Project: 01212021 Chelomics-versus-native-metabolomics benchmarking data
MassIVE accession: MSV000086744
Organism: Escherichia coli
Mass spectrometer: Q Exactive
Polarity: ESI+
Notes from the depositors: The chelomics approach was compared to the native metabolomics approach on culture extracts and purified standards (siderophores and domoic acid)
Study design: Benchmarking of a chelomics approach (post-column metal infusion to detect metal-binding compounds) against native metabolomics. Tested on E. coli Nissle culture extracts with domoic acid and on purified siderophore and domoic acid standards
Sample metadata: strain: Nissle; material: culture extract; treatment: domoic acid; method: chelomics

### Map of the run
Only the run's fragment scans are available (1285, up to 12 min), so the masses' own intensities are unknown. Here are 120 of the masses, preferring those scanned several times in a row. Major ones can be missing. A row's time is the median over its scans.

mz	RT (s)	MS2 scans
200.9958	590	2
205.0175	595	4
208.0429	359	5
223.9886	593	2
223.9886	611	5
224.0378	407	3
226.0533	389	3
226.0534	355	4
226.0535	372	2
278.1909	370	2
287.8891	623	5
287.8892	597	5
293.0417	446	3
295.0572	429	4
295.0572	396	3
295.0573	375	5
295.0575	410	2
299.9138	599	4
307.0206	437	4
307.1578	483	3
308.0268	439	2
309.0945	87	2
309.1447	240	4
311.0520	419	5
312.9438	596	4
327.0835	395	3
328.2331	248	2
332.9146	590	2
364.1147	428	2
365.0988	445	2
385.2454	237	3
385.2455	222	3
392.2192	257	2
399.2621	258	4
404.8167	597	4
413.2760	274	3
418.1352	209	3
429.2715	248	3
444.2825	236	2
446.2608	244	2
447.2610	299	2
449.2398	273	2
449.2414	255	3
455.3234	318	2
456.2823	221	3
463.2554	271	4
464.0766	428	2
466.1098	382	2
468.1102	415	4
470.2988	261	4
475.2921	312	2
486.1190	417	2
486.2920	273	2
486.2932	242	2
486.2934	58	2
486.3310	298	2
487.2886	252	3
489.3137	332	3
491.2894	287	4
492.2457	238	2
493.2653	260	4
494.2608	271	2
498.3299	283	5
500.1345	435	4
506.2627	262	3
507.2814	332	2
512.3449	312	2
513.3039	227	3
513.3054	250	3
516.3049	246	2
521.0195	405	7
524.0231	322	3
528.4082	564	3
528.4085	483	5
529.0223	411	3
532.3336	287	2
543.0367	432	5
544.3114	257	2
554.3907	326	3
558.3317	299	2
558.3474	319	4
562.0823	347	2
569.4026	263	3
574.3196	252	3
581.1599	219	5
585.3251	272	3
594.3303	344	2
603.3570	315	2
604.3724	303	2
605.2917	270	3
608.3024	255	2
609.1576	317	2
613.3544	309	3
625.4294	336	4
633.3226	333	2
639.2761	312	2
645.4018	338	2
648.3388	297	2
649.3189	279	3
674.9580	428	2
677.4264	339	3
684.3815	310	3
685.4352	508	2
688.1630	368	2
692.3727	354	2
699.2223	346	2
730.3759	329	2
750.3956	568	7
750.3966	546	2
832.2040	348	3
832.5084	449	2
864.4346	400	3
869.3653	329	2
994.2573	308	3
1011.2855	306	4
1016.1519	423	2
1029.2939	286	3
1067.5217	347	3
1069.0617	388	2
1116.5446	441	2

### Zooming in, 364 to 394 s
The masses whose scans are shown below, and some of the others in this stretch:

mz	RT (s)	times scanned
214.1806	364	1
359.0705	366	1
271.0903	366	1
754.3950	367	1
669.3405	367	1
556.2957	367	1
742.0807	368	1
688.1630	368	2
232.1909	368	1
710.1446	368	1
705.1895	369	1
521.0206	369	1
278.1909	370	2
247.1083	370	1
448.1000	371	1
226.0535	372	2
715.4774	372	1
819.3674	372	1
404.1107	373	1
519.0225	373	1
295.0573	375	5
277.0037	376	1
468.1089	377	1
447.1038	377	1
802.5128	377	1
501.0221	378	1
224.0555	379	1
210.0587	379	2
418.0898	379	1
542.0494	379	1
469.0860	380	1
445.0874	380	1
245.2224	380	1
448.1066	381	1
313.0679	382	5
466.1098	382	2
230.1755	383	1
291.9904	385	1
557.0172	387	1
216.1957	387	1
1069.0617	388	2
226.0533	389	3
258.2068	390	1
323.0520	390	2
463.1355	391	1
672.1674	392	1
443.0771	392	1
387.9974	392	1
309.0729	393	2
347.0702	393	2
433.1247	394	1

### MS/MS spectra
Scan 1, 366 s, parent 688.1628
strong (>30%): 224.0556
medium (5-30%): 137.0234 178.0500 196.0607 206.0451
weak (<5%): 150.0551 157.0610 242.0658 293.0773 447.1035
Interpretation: Likely apo-Enterobactin, O=C(NC(COC(=O)C(COC(=O)C(CO)NC(=O)c1cccc(O)c1O)NC(=O)c1cccc(O)c1O)C(=O)O)c1cccc(O)c1O (C30H29N3O16, [M+H]+). Confidence 0.72.
Assigned peaks:
  137.0234 C7H5O3+
  178.0500 C9H8NO3+
  196.0607 C9H10NO4+
  206.0451 C10H8NO4+
  224.0556 C10H10NO5+
Chance of each structure for C30H29N3O16 [M+H]+:
  0.72 apo-Enterobactin, O=C(NC(COC(=O)C(COC(=O)C(CO)NC(=O)c1cccc(O)c1O)NC(=O)c1cccc(O)c1O)C(=O)O)c1cccc(O)c1O
  0.06 O=C(NC(CO)C(=O)N(C(=O)c1cccc(O)c1O)C(CO)C(=O)N(C(=O)c1cccc(O)c1O)C(CO)C(=O)O)c1cccc(O)c1O
  0.05 O=C(NC(CO)C(=O)OCC(NC(=O)c1cccc(O)c1O)C(=O)OC(=O)C(CO)NC(=O)c1cccc(O)c1O)c1cccc(O)c1O
  0.17 something else

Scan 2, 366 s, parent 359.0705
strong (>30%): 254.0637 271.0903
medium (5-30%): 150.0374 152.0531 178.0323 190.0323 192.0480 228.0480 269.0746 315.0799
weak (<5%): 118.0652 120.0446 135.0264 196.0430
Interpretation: Neutral losses: CO2 to 315.0799. Ranked ion formulas (unconfirmed): C17H15N2O5S+, score 0.42.

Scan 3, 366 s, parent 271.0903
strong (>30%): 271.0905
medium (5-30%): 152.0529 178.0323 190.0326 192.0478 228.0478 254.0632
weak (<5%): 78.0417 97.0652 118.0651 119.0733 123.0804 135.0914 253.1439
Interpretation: Ion formula C15H15N2OS+; adduct and structure open. Confidence 0.98.
Assigned peaks:
  97.0652 C6H9O+
  118.0651 C8H8N+
  119.0733 C8H9N+•
  123.0804 C8H11O+
  135.0914 C8H11N2+
  152.0529 C8H10NS+
  178.0323 C9H8NOS+ loss of C6H7N
  190.0326 C10H8NOS+ loss of C5H7N
  192.0478 C10H10NOS+ loss of C5H5N
  228.0478 C13H10NOS+ loss of C2H5N
  254.0632 C15H12NOS+ loss of NH3
  271.0905 precursor

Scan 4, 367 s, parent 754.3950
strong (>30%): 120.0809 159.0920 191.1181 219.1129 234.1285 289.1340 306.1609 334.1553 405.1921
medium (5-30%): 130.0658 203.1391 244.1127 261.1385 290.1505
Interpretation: Ion C41H52N7O7+, likely [M+H]+ of C41H51N7O7; structure open. Confidence 0.99. Likely class: Polypeptides.
Assigned peaks:
  120.0809 C8H10N+
  130.0658 C9H8N+
  159.0920 C10H11N2+
  191.1181 C11H15N2O+
  203.1391 C9H19N2O3+
  219.1129 C12H15N2O2+
  234.1285 C17H16N+
  244.1127 C18H14N+
  261.1385 C18H17N2+
  289.1340 C19H17N2O+
  290.1505 C15H20N3O3+
  306.1609 C19H20N3O+
  334.1553 C20H20N3O2+

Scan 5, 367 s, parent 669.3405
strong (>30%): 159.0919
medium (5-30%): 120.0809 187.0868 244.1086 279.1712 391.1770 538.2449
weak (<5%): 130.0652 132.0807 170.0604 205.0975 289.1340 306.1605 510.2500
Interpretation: Ion C37H45N6O6+, likely [M+H]+ of C37H44N6O6; structure open. Confidence 1.00. Likely class: Polypeptides.
Assigned peaks:
  120.0809 C8H10N+
  130.0652 C9H8N+
  132.0807 C9H10N+
  159.0919 C10H11N2+
  187.0868 C11H11N2O+
  205.0975 C11H13N2O2+
  244.1086 C13H14N3O2+
  279.1712 C15H23N2O3+
  289.1340 C19H17N2O+
  306.1605 C19H20N3O+
  391.1770 C22H23N4O3+
  510.2500 C30H32N5O3+
  538.2449 C31H32N5O4+

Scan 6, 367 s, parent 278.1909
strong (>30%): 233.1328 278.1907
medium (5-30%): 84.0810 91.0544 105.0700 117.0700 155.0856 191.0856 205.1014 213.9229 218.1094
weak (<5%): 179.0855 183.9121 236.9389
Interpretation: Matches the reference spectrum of Amitriptyline. Formula C20H23N, ion [M+H]+, structure c1ccc2c(c1)C(=CCCN(C)C)c1ccccc1CC2. Compound class: Dibenzocycloheptenes.
Assigned peaks:
  84.0810 C5H10N+
  91.0544 C7H7+ benzyl/tropylium
  105.0700 C8H9+
  117.0700 C9H9+
  155.0856 C12H11+
  179.0855 C14H11+ loss of C6H13N
  191.0856 C15H11+ loss of C5H13N
  205.1014 C16H13+ loss of C4H11N
  218.1094 C17H14+•
  233.1328 C18H17+ loss of C2H7N
  278.1907 precursor

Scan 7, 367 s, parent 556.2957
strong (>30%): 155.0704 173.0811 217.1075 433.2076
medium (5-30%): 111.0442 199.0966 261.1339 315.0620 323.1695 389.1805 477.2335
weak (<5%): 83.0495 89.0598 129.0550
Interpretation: Ion C24H46NO13+, likely [M+NH4]+ of C24H42O13; structure open. Confidence 0.97. Likely class: Carboxylic acids and derivatives.
Assigned peaks:
  111.0442 C6H7O2+
  129.0550 C6H9O3+
  155.0704 C8H11O3+
  173.0811 C8H13O4+
  199.0966 C10H15O4+
  217.1075 C10H17O5+
  261.1339 C12H21O6+
  323.1695 C14H27O8+
  477.2335 C22H37O11+
Chance of each structure for C24H42O13 [M+NH4]+:
  0.18 O=C(CCCCC(=O)OCCOCCOC(=O)CCCCC(=O)OCCOCCO)OCCOCCO (in silico)
  0.82 something else

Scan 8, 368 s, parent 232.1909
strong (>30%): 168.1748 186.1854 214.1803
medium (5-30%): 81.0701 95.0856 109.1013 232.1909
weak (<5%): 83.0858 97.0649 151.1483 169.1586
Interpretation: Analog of 2-amino-3-hydroxynonanoic acid (CCCCCCC(O)C(N)C(=O)O); mass difference +42.0470, +C3H6. (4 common, 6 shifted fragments) Formula C12H25NO3, [M+H]+. The formula is firmer than the structure.
Assigned peaks:
  81.0701 C6H9+
  83.0858 C6H11+
  95.0856 C7H11+
  109.1013 C8H13+
  151.1483 C11H19+
  168.1748 C11H22N+ loss of CH2O2 + H2O
  169.1586 C11H21O+ loss of CH5NO2
  186.1854 C11H24NO+ loss of CH2O2
  214.1803 C12H24NO2+ loss of H2O
  232.1909 precursor

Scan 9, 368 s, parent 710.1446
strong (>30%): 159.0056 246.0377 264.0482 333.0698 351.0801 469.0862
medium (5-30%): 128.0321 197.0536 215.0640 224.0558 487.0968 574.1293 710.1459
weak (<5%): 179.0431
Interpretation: Appears at about the same time as scan 1, and together they fit one molecule, C30H29N3O16, as [M+H]+ there and [M+Na]+ here. Likely apo-Enterobactin, O=C(NC(COC(=O)C(COC(=O)C(CO)NC(=O)c1cccc(O)c1O)NC(=O)c1cccc(O)c1O)C(=O)O)c1cccc(O)c1O (C30H29N3O16, [M+Na]+). Confidence 0.74. Likely class: Peptidomimetics.
Assigned peaks:
  128.0321 C3H7NNaO3+
  159.0056 C7H4NaO3+
  179.0431 C6H8N2NaO3+
  197.0536 C6H10N2NaO4+
  215.0640 C6H12N2NaO5+
  224.0558 C10H10NO5+
  246.0377 C10H9NNaO5+
  264.0482 C10H11NNaO6+
  710.1459 precursor
Chance of each structure for C30H29N3O16 [M+Na]+:
  0.74 apo-Enterobactin, O=C(NC(COC(=O)C(COC(=O)C(CO)NC(=O)c1cccc(O)c1O)NC(=O)c1cccc(O)c1O)C(=O)O)c1cccc(O)c1O
  0.06 O=C(NC(CO)C(=O)OCC(NC(=O)c1cccc(O)c1O)C(=O)OC(=O)C(CO)NC(=O)c1cccc(O)c1O)c1cccc(O)c1O
  0.03 O=C(NC(CO)C(=O)N(C(=O)c1cccc(O)c1O)C(CO)C(=O)N(C(=O)c1cccc(O)c1O)C(CO)C(=O)O)c1cccc(O)c1O
  0.17 something else

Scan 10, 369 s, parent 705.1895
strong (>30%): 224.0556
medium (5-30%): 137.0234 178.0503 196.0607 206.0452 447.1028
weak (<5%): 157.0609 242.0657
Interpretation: Comes out with scan 1, and together they fit one molecule, C30H29N3O16, as [M+H]+ there and [M+NH4]+ here. Tentatively apo-Enterobactin, O=C(NC(COC(=O)C(COC(=O)C(CO)NC(=O)c1cccc(O)c1O)NC(=O)c1cccc(O)c1O)C(=O)O)c1cccc(O)c1O (C30H29N3O16, [M+NH4]+). Confidence 0.50. Likely class: Peptidomimetics.
Assigned peaks:
  137.0234 C7H5O3+
  178.0503 C9H8NO3+
  196.0607 C9H10NO4+
  206.0452 C10H8NO4+
  224.0556 C10H10NO5+
  447.1028 C20H19N2O10+
Chance of each structure for C30H29N3O16 [M+NH4]+:
  0.50 apo-Enterobactin, O=C(NC(COC(=O)C(COC(=O)C(CO)NC(=O)c1cccc(O)c1O)NC(=O)c1cccc(O)c1O)C(=O)O)c1cccc(O)c1O
  0.04 O=C(NC(CO)C(=O)OCC(NC(=O)c1cccc(O)c1O)C(=O)OC(=O)C(CO)NC(=O)c1cccc(O)c1O)c1cccc(O)c1O
  0.46 something else

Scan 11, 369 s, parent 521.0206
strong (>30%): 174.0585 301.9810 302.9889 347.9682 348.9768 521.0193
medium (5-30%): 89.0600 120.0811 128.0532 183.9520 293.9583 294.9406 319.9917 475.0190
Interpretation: Small ions: 120.0811 C8H10N+, 89.0600 C4H9O2+.

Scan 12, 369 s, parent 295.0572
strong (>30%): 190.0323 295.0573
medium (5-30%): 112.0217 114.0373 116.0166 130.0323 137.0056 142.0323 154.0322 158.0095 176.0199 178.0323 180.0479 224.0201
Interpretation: Ion C13H15N2O2S2+, likely [M+H]+ of C13H14N2O2S2; structure open. Confidence 0.92.
Assigned peaks:
  112.0217 C5H6NS+
  114.0373 C5H8NS+
  116.0166 C4H6NOS+
  130.0323 C5H8NOS+
  137.0056 C7H5OS+
  142.0323 C6H8NOS+
  154.0322 C7H8NOS+
  158.0095 C6H8NS2+
  176.0199 C6H10NOS2+
  178.0323 C9H8NOS+
  180.0479 C9H10NOS+
  190.0323 C10H8NOS+
  224.0201 C10H10NOS2+ loss of C3H5NO
  295.0573 precursor
Chance of each structure for C13H14N2O2S2 [M+H]+:
  0.20 O=CC1CSC(C2CSC(c3ccccc3O)=N2)N1 (in silico)
  0.80 something else

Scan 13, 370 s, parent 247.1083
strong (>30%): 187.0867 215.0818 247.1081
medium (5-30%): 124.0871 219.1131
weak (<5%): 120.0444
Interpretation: Ion C13H15N2O3+, likely [M+H]+ of C13H14N2O3; structure open. Confidence 0.85.
Assigned peaks:
  120.0444 C7H6NO+
  187.0867 C11H11N2O+ loss of C2H4O2
  215.0818 C12H11N2O2+ loss of CH4O
  219.1131 C12H15N2O2+ loss of CO
  247.1081 precursor
Chance of each structure for C13H14N2O3 [M+H]+:
  0.21 COC1CC2C(=O)Nc3ccccc3C(=O)N2C1
  0.08 COC1CCN2C(=O)c3ccccc3NC(=O)C12
  0.71 something else

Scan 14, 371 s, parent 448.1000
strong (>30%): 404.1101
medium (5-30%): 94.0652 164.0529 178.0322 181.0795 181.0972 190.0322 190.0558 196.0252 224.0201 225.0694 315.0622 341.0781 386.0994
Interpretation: Neutral losses: CO2 to 404.1101. Ranked ion formulas (unconfirmed): C20H22N3O5S2+, score 0.54. Top candidate: [M+H]+ of C20H21N3O5S2. Under C20H22N3O5S2+: fragments: 404.1101 C19H22N3O3S2+, 386.0994 C19H20N3O2S2+, 341.0781 C18H17N2OS2+, 315.0622 C16H15N2OS2+, 224.0201 C10H10NOS2+, 190.0322 C10H8NOS+, 181.0972 C9H13N2O2+, 181.0795 C9H13N2S+, 178.0322 C9H8NOS+, 164.0529 C9H10NS+, 94.0652 C6H8N+.

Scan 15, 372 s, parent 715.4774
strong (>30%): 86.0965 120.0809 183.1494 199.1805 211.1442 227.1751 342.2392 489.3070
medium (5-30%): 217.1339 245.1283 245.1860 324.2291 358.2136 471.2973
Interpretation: Small ions: 120.0809 C8H10N+, 86.0965 C5H12N+.

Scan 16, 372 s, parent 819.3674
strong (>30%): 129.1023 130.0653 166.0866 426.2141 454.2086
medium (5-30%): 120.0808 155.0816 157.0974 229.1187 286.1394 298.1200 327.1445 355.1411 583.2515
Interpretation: Ion C40H51N8O11+, likely [M+H]+ of C40H50N8O11; structure open. Confidence 0.83.
Assigned peaks:
  120.0808 C8H10N+
  129.1023 C6H13N2O+
  130.0653 C9H8N+
  155.0816 C7H11N2O2+
  157.0974 C7H13N2O2+
  166.0866 C9H12NO2+
  286.1394 C12H20N3O5+
  298.1200 C16H16N3O3+
Chance of each structure for C40H50N8O11 [M+H]+:
  0.13 CC(NC(=O)C(CCC(=O)O)NC(=O)C(NC(=O)CNC(=O)C(Cc1c[nH]c2ccccc12)NC(=O)C1CCC(=O)N1)C(C)C)C(=O)NC(Cc1ccccc1)C(=O)O (in silico)
  0.87 something else

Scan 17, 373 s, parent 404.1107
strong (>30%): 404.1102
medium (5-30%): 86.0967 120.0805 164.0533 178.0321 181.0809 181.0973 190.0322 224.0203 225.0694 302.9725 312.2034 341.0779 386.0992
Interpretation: Neutral losses: H2O to 386.0992. Small ions: 120.0805 C8H10N+, 86.0967 C5H12N+.

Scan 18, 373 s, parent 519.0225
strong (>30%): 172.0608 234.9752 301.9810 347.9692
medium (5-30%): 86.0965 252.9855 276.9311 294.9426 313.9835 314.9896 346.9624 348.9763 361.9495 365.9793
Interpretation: Reads as inorganic or metal-containing ion. Confidence 0.80.

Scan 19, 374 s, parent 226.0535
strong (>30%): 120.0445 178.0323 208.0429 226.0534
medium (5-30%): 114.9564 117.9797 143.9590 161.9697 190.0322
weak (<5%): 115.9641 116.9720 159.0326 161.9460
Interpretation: Ion C10H12NO3S+, likely [M+H]+ of C10H11NO3S; structure open. Confidence 0.95.
Assigned peaks:
  120.0445 C7H6NO+
  178.0323 C9H8NOS+ loss of CH4O2
  190.0322 C10H8NOS+ loss of 2 H2O
  208.0429 C10H10NO2S+ loss of H2O
  226.0534 precursor
Chance of each structure for C10H11NO3S [M+H]+:
  0.05 OCC1N=C(c2ccccc2O)SC1O (in silico)
  0.04 Oc1ccccc1C1=NC(C(O)O)CS1 (in silico)
  0.03 OCC1(O)CSC(c2ccccc2O)=N1 (in silico)
  0.88 something else

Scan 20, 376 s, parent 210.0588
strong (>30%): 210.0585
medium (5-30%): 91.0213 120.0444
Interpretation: Tentatively Aerugine, OCC1CSC(c2ccccc2O)=N1 (C10H11NO2S, [M+H]+). Confidence 0.61. Likely class: Phenols.
Assigned peaks:
  91.0213 C3H7OS+
  120.0444 C7H6NO+ loss of C3H6OS
  210.0585 precursor
Chance of each structure for C10H11NO2S [M+H]+:
  0.61 Aerugine, OCC1CSC(c2ccccc2O)=N1
  0.39 something else

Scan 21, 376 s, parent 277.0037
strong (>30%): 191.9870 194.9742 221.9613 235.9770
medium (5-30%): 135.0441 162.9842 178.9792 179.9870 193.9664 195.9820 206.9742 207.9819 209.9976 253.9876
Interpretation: Reads as inorganic or metal-containing ion. Confidence 0.80.

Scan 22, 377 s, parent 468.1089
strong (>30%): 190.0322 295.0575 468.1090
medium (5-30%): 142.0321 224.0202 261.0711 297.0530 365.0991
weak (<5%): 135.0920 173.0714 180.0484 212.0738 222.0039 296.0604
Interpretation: Ion C20H26N3O4S3+, likely [M+H]+ of C20H25N3O4S3; structure open. Confidence 0.91. Likely class: Carboxylic acids and derivatives.
Assigned peaks:
  142.0321 C6H8NOS+
  173.0714 C10H9N2O+
  190.0322 C10H8NOS+
  212.0738 C10H14NO2S+
  224.0202 C10H10NOS2+
  295.0575 C13H15N2O2S2+
  297.0530 C16H13N2S2+
  365.0991 C17H21N2O3S2+
  468.1090 precursor
Chance of each structure for C20H25N3O4S3 [M+H]+:
  0.13 CC(C)(C1=NC(C(=O)O)CS1)C(O)C1CSC(C2CSC(c3ccccc3O)=N2)N1 (in silico)
  0.06 CC(C1=NC(C)(C(=O)O)CS1)C(O)C1CSC(C2CSC(c3ccccc3O)=N2)N1 (in silico)
  0.04 COC(=O)C1(C)CSC(CC(O)C2CSC(C3CSC(c4ccccc4O)=N3)N2)=N1 (in silico)
  0.77 something else

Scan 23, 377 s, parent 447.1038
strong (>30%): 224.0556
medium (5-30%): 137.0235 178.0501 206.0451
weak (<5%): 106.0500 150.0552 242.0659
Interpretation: Ion formula probably C20H19N2O10+. Confidence 0.88.
Assigned peaks:
  137.0235 C7H5O3+
  150.0552 C8H8NO2+
  178.0501 C9H8NO3+
  206.0451 C10H8NO4+
  224.0556 C10H10NO5+

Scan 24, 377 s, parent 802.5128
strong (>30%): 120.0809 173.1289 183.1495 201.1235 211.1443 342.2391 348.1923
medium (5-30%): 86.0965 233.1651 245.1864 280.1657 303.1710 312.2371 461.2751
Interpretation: Small ions: 173.1289 C8H17N2O2+, 120.0809 C8H10N+, 86.0965 C5H12N+.

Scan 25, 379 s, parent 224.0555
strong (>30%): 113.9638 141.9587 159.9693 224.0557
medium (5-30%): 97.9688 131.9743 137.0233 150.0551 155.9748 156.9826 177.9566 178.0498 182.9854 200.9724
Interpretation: Ion C10H10NO5+, likely [M+H]+ of C10H9NO5; structure open. Some main peaks are unassigned, so the spectrum may be mixed.

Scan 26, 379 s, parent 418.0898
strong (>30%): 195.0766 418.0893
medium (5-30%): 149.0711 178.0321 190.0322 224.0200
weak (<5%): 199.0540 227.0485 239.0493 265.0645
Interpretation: Ion formula probably C19H20N3O4S2+. Confidence 0.80.
Assigned peaks:
  149.0711 C8H9N2O+
  178.0321 C9H8NOS+
  190.0322 C10H8NOS+
  195.0766 C9H11N2O3+
  224.0200 C10H10NOS2+
  418.0893 precursor

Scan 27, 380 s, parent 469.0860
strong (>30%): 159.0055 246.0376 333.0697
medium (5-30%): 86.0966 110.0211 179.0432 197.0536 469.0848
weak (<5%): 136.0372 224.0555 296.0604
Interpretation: Elutes with scan 25, and together they fit one molecule, C10H9NO5, as [M+H]+ there and [2M+Na]+ here. So this ion is probably C20H18N2NaO10+.
Assigned peaks:
  110.0211 C3H5NNaO2+
  136.0372 C5H7NNaO2+
  159.0055 C7H4NaO3+
  179.0432 C6H8N2NaO3+
  197.0536 C6H10N2NaO4+
  246.0376 C10H9NNaO5+
  333.0697 C13H14N2NaO7+
  469.0848 precursor

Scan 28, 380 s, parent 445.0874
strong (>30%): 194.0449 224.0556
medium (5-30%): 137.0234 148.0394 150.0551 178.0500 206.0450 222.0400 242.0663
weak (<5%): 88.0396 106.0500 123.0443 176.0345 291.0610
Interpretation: Ranked ion formulas (unconfirmed): C20H17N2O10+, score 0.35.

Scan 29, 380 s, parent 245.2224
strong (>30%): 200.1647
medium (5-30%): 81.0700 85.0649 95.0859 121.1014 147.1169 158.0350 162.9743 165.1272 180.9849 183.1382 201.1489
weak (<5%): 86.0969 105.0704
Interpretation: Neutral losses: C2H7N to 200.1647. Small ions: 95.0859 C7H11+, 85.0649 C5H9O+, 81.0700 C6H9+. Ranked ion formulas (unconfirmed): C13H29N2O2+, score 0.20.

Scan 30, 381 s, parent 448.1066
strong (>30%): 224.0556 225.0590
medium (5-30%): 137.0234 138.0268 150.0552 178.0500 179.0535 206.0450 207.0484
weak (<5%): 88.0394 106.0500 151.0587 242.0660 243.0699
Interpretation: Ion formula probably C20H19N2O10+. The selected precursor is its M+1 isotope peak. Confidence 0.80.

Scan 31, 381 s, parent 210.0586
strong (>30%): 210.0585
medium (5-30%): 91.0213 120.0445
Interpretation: Tentatively Aerugine, OCC1CSC(c2ccccc2O)=N1 (C10H11NO2S, [M+H]+). Confidence 0.61. Likely class: Phenols.
Assigned peaks:
  91.0213 C3H7OS+
  120.0445 C7H6NO+ loss of C3H6OS
  210.0585 precursor
Chance of each structure for C10H11NO2S [M+H]+:
  0.61 Aerugine, OCC1CSC(c2ccccc2O)=N1
  0.39 something else

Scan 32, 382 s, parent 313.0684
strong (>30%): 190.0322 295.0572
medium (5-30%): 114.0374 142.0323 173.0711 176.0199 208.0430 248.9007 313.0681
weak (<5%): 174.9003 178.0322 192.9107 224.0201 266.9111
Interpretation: Ion C13H17N2O3S2+, likely [M+H]+ of C13H16N2O3S2; structure open. Confidence 0.99.
Assigned peaks:
  114.0374 C5H8NS+
  142.0323 C6H8NOS+
  173.0711 C10H9N2O+
  176.0199 C6H10NOS2+
  190.0322 C10H8NOS+
  208.0430 C10H10NO2S+
  224.0201 C10H10NOS2+ loss of C3H7NO2
  295.0572 C13H15N2O2S2+ loss of H2O
  313.0681 precursor
Chance of each structure for C13H16N2O3S2 [M+H]+:
  0.18 Oc1ccccc1C1=NC(C2NC(C(O)O)CS2)CS1 (in silico)
  0.82 something else

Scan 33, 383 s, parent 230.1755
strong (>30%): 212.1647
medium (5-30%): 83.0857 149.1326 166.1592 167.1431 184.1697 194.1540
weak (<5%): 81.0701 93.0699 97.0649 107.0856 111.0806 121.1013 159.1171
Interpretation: Ion C12H24NO3+, likely [M+H]+ of C12H23NO3; structure open. Confidence 0.98.
Assigned peaks:
  81.0701 C6H9+
  83.0857 C6H11+
  93.0699 C7H9+
  149.1326 C11H17+
  166.1592 C11H20N+ loss of CH2O2 + H2O
  167.1431 C11H19O+ loss of CH5NO2
  184.1697 C11H22NO+ loss of CH2O2
  194.1540 C12H20NO+ loss of 2 H2O
  212.1647 C12H22NO2+ loss of H2O
Chance of each structure for C12H23NO3 [M+H]+:
  0.21 12-amino-12-oxododecanoic acid, NC(=O)CCCCCCCCCCC(=O)O (in silico)
  0.79 something else

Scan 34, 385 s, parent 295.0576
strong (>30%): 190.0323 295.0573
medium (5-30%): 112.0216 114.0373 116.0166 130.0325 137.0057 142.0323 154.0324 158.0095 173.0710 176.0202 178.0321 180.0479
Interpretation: Ion C13H15N2O2S2+, likely [M+H]+ of C13H14N2O2S2; structure open. Confidence 0.93.
Assigned peaks:
  112.0216 C5H6NS+
  114.0373 C5H8NS+
  116.0166 C4H6NOS+
  130.0325 C5H8NOS+
  137.0057 C7H5OS+
  142.0323 C6H8NOS+
  154.0324 C7H8NOS+
  158.0095 C6H8NS2+
  173.0710 C10H9N2O+
  176.0202 C6H10NOS2+
  178.0321 C9H8NOS+
  180.0479 C9H10NOS+
  190.0323 C10H8NOS+
  295.0573 precursor
Chance of each structure for C13H14N2O2S2 [M+H]+:
  0.20 O=CC1CSC(C2CSC(c3ccccc3O)=N2)N1 (in silico)
  0.80 something else

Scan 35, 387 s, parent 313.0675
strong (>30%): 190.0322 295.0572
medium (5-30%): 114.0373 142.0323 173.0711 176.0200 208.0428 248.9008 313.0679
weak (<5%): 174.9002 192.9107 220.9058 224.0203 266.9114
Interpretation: Ion C13H17N2O3S2+, likely [M+H]+ of C13H16N2O3S2; structure open. Confidence 0.99.
Assigned peaks:
  114.0373 C5H8NS+
  142.0323 C6H8NOS+
  173.0711 C10H9N2O+
  176.0200 C6H10NOS2+
  190.0322 C10H8NOS+
  208.0428 C10H10NO2S+
  224.0203 C10H10NOS2+ loss of C3H7NO2
  295.0572 C13H15N2O2S2+ loss of H2O
  313.0679 precursor
Chance of each structure for C13H16N2O3S2 [M+H]+:
  0.18 Oc1ccccc1C1=NC(C2NC(C(O)O)CS2)CS1 (in silico)
  0.82 something else

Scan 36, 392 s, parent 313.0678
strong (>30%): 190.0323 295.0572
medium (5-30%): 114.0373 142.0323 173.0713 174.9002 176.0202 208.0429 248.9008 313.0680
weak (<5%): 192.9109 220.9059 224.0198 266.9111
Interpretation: Ion C13H17N2O3S2+, likely [M+H]+ of C13H16N2O3S2; structure open. Confidence 0.98.
Assigned peaks:
  114.0373 C5H8NS+
  142.0323 C6H8NOS+
  173.0713 C10H9N2O+
  176.0202 C6H10NOS2+
  190.0323 C10H8NOS+
  208.0429 C10H10NO2S+
  295.0572 C13H15N2O2S2+ loss of H2O
  313.0680 precursor
Chance of each structure for C13H16N2O3S2 [M+H]+:
  0.18 Oc1ccccc1C1=NC(C2NC(C(O)O)CS2)CS1 (in silico)
  0.82 something else

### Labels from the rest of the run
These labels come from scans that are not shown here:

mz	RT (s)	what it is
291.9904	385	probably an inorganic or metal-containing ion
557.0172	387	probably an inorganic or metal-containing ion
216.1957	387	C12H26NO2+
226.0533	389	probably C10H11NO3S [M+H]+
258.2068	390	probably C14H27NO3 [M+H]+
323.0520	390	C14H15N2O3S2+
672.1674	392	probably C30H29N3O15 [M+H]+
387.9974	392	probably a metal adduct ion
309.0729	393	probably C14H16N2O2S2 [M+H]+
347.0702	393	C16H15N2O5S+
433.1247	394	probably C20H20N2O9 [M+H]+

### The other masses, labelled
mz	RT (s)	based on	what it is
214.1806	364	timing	probably [M+H-H2O]+ of the molecule that gives 232.1909 (C12H25NO3)
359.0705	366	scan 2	unknown
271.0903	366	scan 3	C15H15N2OS+
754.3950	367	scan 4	probably C41H51N7O7 [M+H]+
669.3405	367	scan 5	probably C37H44N6O6 [M+H]+
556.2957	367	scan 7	probably C24H42O13 [M+NH4]+
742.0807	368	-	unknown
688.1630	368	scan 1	likely apo-Enterobactin, C30H29N3O16 [M+H]+
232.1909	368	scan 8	probably C12H25NO3 [M+H]+
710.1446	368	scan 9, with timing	probably [M+Na]+ of the molecule that gives 688.1630 (likely apo-Enterobactin)
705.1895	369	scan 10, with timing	probably [M+NH4]+ of the molecule that gives 688.1630 (likely apo-Enterobactin)
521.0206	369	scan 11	unknown
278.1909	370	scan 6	putatively Amitriptyline, C20H23N [M+H]+
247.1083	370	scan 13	probably C13H14N2O3 [M+H]+
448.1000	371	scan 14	unknown
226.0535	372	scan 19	probably C10H11NO3S [M+H]+
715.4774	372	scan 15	unknown
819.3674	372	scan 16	probably C40H50N8O11 [M+H]+
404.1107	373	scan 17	unknown
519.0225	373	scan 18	probably an inorganic or metal-containing ion
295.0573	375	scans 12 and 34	probably C13H14N2O2S2 [M+H]+
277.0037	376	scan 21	probably an inorganic or metal-containing ion
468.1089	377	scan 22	probably C20H25N3O4S3 [M+H]+
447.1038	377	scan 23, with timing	probably [2M+H]+ of the molecule that gives 224.0555 (C10H9NO5)
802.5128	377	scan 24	unknown
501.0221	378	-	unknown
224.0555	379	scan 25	probably C10H9NO5 [M+H]+ (the spectrum may be mixed)
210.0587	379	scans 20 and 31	tentatively Aerugine, C10H11NO2S [M+H]+
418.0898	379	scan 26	tentatively C19H20N3O4S2+
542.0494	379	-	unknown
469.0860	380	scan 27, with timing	probably [2M+Na]+ of the molecule that gives 224.0555 (C10H9NO5)
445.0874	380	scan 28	unknown
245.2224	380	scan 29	unknown
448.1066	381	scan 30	perhaps an isotope peak of C20H19N2O10+
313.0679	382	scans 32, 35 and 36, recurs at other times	probably C13H16N2O3S2 [M+H]+ (perhaps background, or a peak's tail)
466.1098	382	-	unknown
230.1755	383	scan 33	probably C12H23NO3 [M+H]+
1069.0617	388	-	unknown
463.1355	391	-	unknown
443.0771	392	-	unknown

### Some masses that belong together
- At 368 s, 3 masses probably come from one molecule, likely apo-Enterobactin (C30H29N3O16): 688.1630 [M+H]+, 710.1446 [M+Na]+ and 705.1895 [M+NH4]+.
- At 368 s, 2 masses probably come from one molecule, C12H25NO3: 232.1909 [M+H]+ and 214.1806 [M+H-H2O]+.
- At 379 s, 3 masses probably come from one molecule, C10H9NO5: 224.0555 [M+H]+, 447.1038 [2M+H]+ and 469.0860 [2M+Na]+.